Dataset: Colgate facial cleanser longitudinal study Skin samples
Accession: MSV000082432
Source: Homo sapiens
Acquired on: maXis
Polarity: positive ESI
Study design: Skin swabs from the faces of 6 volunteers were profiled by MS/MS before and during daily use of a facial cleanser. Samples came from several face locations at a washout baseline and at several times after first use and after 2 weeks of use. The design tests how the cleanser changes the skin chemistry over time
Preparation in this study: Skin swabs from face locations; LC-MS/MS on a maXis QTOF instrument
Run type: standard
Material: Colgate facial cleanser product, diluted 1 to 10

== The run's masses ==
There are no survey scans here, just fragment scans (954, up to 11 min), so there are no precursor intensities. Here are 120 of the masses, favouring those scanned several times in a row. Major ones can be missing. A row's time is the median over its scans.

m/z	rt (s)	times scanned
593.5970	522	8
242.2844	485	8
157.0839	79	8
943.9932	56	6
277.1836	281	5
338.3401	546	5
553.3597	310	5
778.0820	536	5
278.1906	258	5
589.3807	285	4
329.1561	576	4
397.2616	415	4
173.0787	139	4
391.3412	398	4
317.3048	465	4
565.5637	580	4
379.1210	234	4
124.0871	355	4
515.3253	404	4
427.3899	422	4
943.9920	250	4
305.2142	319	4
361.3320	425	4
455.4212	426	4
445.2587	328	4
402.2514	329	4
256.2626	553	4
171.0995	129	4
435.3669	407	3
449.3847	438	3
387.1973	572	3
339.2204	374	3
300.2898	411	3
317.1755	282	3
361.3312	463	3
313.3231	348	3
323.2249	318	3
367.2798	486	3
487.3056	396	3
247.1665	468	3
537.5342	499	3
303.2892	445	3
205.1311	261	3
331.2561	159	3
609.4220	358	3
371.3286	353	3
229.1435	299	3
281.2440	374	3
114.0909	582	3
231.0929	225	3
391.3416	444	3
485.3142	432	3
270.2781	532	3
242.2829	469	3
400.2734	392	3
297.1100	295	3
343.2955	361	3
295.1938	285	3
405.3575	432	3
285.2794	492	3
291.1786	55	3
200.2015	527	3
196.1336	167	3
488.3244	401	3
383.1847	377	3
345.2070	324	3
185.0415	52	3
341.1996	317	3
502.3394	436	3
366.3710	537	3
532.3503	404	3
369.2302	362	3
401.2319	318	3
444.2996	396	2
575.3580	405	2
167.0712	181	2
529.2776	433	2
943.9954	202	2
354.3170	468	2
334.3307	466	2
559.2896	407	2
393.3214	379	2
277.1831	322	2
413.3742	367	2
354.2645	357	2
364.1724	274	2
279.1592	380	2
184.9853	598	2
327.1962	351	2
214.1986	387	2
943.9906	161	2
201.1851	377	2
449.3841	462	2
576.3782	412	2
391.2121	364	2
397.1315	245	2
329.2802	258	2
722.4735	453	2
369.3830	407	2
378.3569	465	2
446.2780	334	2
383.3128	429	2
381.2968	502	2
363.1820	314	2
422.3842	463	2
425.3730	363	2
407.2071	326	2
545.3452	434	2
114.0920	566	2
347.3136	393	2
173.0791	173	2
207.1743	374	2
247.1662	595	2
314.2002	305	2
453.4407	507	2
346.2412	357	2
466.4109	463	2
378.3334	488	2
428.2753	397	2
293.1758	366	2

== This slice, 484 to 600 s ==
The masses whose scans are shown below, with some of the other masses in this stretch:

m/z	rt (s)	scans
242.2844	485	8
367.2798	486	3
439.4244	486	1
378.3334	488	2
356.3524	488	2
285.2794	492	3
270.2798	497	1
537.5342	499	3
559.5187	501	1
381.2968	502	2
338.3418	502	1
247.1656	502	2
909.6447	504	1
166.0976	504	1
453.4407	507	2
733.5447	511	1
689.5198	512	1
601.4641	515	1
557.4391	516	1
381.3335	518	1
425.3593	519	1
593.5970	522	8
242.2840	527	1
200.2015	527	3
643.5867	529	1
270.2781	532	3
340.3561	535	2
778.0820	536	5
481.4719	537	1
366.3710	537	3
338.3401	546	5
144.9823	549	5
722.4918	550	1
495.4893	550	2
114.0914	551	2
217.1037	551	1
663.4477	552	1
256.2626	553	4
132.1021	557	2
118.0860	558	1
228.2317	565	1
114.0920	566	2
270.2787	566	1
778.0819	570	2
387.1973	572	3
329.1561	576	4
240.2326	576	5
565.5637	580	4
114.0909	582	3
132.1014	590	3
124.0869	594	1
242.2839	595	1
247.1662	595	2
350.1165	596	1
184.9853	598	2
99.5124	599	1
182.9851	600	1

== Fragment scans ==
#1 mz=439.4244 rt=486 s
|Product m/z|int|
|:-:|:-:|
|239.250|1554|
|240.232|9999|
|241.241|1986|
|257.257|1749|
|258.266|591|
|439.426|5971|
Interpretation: Ion C27H55N2O2+, likely [M+H]+ of C27H54N2O2; structure open.
Ranked candidates for C27H54N2O2 [M+H]+:
N-[3-(dodecanoylamino)propyl]dodecanamide, CCCCCCCCCCCC(=O)NCCCNC(=O)CCCCCCCCCCC 0.22
N-[2-(dodecanoylamino)propyl]dodecanamide, CCCCCCCCCCCC(=O)NCC(C)NC(=O)CCCCCCCCCCC 0.08
none of these 0.70
Peak assignments:
240.232: C15H30NO+
257.257: C15H33N2O+
439.426: C27H55N2O2+ (precursor)

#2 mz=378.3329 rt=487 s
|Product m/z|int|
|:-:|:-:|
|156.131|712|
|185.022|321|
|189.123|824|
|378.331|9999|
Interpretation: Best ion formula, uncertain: C22H45NNaO2+. Another ion of the same compound would help confirm this.

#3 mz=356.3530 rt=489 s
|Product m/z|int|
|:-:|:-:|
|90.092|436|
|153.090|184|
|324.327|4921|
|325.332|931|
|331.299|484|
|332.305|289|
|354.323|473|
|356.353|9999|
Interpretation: Ion C22H46NO2+, likely [M+H]+ of C22H45NO2; structure open.
Ranked candidates for C22H45NO2 [M+H]+:
CCCCCCCCCCCCCCCCCC(=O)NCCCOC (in silico) 0.16
none of these 0.84
Peak assignments:
90.092: C4H12NO+
324.327: C21H42NO+ (CH4O lost)
356.353: C22H46NO2+ (precursor)

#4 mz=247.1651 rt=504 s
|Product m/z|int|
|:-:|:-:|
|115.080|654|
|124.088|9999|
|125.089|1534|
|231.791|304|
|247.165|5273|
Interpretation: The ion is C12H19N6+.
Peak assignments:
124.088: C6H10N3+
247.165: C12H19N6+ (precursor)

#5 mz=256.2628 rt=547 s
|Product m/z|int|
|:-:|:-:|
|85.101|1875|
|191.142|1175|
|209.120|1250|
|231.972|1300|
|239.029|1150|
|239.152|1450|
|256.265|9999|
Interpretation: Best ion formula, uncertain: C16H34NO+.

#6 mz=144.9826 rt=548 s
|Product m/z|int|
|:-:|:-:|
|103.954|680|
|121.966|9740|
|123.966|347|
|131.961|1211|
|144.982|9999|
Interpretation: Best ion formula, uncertain: C5H2N2NaS+. This scan alone may not settle the call. Some main peaks are unassigned, so the spectrum may be mixed.

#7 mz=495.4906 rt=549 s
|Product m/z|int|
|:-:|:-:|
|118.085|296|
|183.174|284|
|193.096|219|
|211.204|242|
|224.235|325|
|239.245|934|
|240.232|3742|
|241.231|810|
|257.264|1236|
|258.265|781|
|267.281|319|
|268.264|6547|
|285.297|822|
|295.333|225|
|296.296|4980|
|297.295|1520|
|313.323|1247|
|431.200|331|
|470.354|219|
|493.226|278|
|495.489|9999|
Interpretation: Candidate ion formulas, none certain: C31H63N2O2+, score 0.09.

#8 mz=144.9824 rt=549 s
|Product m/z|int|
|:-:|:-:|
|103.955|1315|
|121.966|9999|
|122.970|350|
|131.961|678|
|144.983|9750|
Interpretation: Best ion formula, uncertain: C5H2N2NaS+. This scan alone may not settle the call. Some main peaks are unassigned, so the spectrum may be mixed.

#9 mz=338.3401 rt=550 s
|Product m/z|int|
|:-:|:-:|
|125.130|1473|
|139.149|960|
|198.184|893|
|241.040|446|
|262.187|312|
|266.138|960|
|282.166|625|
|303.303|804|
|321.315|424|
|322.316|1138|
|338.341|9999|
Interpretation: Best ion formula, uncertain: C22H44NO+.

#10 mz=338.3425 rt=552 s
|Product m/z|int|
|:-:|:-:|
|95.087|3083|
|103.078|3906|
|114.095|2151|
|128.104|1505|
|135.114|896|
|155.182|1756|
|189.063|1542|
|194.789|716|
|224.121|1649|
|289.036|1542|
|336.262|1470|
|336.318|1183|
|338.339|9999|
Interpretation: Best ion formula, uncertain: C22H44NO+. This scan alone may not settle the call.

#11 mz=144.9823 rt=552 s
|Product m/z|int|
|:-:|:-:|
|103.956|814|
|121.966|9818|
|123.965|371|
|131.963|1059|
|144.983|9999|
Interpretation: Reads as inorganic or metal-containing ion.

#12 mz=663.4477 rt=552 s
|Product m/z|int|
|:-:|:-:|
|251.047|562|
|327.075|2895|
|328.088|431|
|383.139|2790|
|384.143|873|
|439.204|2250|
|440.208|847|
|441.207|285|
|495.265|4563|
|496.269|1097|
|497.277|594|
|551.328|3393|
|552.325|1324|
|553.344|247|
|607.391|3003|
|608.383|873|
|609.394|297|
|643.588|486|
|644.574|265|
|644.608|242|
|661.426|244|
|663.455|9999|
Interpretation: [M+H]+ of C42H63O4P. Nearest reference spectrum Tris(2,4-di-tert-butylphenyl)phosphate, O(c1ccc(C(C)(C)C)cc1C(C)(C)C)P(=O)(Oc1ccc(C(C)(C)C)cc1C(C)(C)C)Oc1ccc(C(C)(C)C)cc1C(C)(C)C; the fit is partial, so an isomer is as likely. Compound class: Organic phosphoric acids and derivatives.
Peak assignments:
327.075: C18H16O4P+
383.139: C22H24O4P+
439.204: C26H32O4P+
495.265: C30H40O4P+
497.277: C30H42O4P+
551.328: C34H48O4P+
607.391: C38H56O4P+ (C4H8 lost)
663.455: C42H64O4P+ (precursor)

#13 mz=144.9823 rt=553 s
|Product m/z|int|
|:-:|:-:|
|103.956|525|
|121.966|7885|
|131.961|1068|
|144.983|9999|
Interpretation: Best ion formula, uncertain: C5H2N2NaS+. This scan alone may not settle the call.

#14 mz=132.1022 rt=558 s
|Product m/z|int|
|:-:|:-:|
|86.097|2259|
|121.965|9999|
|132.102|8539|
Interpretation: Ion C6H14NO2+, likely [M+H]+ of C6H13NO2; structure open.

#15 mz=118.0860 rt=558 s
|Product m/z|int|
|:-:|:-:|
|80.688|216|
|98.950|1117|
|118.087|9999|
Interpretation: Best ion formula, uncertain: C5H12NO2+. Possibly formed in the source.

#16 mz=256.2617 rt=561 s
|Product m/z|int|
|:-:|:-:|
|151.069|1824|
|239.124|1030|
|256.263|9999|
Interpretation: Best ion formula, uncertain: C16H34NO+. This scan alone may not settle the call.

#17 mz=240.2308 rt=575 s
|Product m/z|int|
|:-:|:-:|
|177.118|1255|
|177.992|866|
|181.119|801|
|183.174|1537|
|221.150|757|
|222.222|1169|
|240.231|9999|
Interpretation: Best ion formula, uncertain: C15H30NO+. This scan alone may not settle the call.

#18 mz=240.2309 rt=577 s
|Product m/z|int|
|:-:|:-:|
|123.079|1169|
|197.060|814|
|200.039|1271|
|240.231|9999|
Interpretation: Best ion formula, uncertain: C15H30NO+. This scan alone may not settle the call.

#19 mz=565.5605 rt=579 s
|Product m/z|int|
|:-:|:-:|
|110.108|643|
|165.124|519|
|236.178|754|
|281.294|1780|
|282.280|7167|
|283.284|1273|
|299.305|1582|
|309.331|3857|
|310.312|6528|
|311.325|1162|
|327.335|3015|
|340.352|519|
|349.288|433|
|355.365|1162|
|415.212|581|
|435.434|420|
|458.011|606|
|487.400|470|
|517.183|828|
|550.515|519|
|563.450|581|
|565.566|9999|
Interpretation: [M+H]+ of C36H72N2O2; probably N-[2-(hexadecanoylamino)ethyl]octadecanamide, CCCCCCCCCCCCCCCCCC(=O)NCCNC(=O)CCCCCCCCCCCCCCC or a near isomer.
Peak assignments:
281.294: C18H37N2+
282.280: C18H36NO+
299.305: C18H39N2O+
310.312: C20H40NO+
327.335: C20H43N2O+
355.365: C22H47N2O+
565.566: C36H73N2O2+ (precursor)

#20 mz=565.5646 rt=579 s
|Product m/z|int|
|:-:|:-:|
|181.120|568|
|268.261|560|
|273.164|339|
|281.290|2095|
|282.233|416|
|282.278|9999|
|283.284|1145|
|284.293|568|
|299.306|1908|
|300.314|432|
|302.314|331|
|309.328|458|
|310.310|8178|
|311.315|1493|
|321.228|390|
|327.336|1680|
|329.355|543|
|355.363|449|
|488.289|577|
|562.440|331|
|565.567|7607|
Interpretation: [M+H]+ of C36H72N2O2; probably N-[2-(hexadecanoylamino)ethyl]octadecanamide, CCCCCCCCCCCCCCCCCC(=O)NCCNC(=O)CCCCCCCCCCCCCCC or a near isomer.
Peak assignments:
268.261: C17H34NO+
282.278: C18H36NO+
284.293: C18H38NO+
299.306: C18H39N2O+
309.328: C20H41N2+
310.310: C20H40NO+
327.336: C20H43N2O+
329.355: C20H45N2O+
565.567: C36H73N2O2+ (precursor)

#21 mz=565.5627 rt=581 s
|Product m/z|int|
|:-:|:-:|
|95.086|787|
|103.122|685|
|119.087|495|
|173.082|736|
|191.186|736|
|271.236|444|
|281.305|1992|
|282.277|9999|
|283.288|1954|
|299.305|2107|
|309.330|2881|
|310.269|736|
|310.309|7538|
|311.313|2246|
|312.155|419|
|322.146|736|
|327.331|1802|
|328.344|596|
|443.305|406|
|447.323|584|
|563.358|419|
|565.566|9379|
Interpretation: [M+H]+ of C36H72N2O2; probably N-[2-(hexadecanoylamino)ethyl]octadecanamide, CCCCCCCCCCCCCCCCCC(=O)NCCNC(=O)CCCCCCCCCCCCCCC or a near isomer.
Peak assignments:
95.086: C7H11+
103.122: C5H15N2+
271.236: C15H31N2O2+
282.277: C18H36NO+
299.305: C18H39N2O+
310.309: C20H40NO+
565.566: C36H73N2O2+ (precursor)

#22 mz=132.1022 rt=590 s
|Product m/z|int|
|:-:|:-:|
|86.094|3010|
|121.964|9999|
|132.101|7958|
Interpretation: Best ion formula, uncertain: C6H14NO2+. This scan alone may not settle the call.

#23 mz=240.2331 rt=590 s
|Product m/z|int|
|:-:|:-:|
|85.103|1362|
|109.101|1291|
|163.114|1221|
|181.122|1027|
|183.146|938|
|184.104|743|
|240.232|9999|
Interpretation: Best ion formula, uncertain: C15H30NO+. This scan alone may not settle the call.

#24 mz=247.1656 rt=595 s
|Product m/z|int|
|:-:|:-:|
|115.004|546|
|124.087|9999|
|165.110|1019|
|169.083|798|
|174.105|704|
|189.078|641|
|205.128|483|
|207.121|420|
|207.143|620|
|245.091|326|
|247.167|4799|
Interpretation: Best ion formula, uncertain: C12H19N6+. This scan alone may not settle the call.
Peak assignments:
124.087: C6H10N3+
247.167: C12H19N6+ (precursor)

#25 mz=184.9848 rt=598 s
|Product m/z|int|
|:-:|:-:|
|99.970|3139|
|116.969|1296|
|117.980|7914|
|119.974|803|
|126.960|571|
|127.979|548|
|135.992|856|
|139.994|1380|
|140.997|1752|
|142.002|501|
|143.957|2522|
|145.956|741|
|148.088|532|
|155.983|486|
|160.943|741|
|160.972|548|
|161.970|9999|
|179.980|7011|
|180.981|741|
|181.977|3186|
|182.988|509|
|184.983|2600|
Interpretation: Reads as inorganic or metal-containing ion.

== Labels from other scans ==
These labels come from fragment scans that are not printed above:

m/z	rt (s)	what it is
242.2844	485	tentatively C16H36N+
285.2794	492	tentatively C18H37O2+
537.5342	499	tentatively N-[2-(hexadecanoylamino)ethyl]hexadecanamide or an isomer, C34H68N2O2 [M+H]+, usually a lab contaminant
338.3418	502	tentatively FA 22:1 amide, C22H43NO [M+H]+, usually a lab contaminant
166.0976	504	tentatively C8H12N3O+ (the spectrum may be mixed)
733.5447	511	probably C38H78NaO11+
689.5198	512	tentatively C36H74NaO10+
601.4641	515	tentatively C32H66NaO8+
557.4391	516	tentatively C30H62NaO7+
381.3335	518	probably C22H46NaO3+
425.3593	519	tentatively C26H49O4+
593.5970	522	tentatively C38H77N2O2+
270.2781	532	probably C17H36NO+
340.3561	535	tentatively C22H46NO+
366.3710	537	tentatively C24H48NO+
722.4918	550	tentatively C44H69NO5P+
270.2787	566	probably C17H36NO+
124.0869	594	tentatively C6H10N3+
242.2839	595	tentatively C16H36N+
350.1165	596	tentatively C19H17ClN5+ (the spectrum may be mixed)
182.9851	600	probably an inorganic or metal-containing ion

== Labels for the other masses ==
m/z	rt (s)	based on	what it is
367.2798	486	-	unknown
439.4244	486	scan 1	probably C27H54N2O2 [M+H]+
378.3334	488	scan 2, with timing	probably [M+Na]+ of the molecule that gives 356.3524 (C22H45NO2)
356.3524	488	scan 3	probably C22H45NO2 [M+H]+
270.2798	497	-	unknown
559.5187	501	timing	probably [M+Na]+ of the molecule that gives 537.5342 (tentatively N-[2-(hexadecanoylamino)ethyl]hexadecanamide or an isomer), usually a lab contaminant
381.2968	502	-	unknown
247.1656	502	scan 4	C12H19N6+
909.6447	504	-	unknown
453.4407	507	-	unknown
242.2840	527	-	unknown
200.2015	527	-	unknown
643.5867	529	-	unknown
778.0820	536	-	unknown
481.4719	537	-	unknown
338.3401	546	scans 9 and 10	tentatively C22H44NO+
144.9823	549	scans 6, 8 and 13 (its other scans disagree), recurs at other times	tentatively C5H2N2NaS+ (the spectrum may be mixed) (perhaps background, or a peak's tail)
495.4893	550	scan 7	unknown
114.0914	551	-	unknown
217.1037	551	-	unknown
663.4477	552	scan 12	tentatively Tris(2,4-di-tert-butylphenyl)phosphate or an isomer, C42H63O4P [M+H]+, usually a lab contaminant
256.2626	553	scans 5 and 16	tentatively C16H34NO+
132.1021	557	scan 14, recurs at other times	probably C6H13NO2 [M+H]+ (perhaps background, or a peak's tail)
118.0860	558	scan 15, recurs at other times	tentatively C5H12NO2+ (perhaps background, or a peak's tail)
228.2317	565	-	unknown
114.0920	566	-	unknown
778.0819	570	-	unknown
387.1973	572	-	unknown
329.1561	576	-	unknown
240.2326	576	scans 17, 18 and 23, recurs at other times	tentatively C15H30NO+ (perhaps background, or a peak's tail)
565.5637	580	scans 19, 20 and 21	likely N-[2-(hexadecanoylamino)ethyl]octadecanamide or an isomer, C36H72N2O2 [M+H]+, usually a lab contaminant
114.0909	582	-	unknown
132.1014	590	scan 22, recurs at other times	tentatively C6H14NO2+ (perhaps background, or a peak's tail)
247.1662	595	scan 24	tentatively C12H19N6+
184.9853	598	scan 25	probably an inorganic or metal-containing ion
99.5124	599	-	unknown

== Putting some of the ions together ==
- At 488 s, 2 masses probably come from one molecule, C22H45NO2: 356.3524 [M+H]+ and 378.3334 [M+Na]+.
- At 499 s, 2 masses probably come from one molecule, tentatively N-[2-(hexadecanoylamino)ethyl]hexadecanamide or an isomer (C34H68N2O2), usually a lab contaminant: 537.5342 [M+H]+ and 559.5187 [M+Na]+.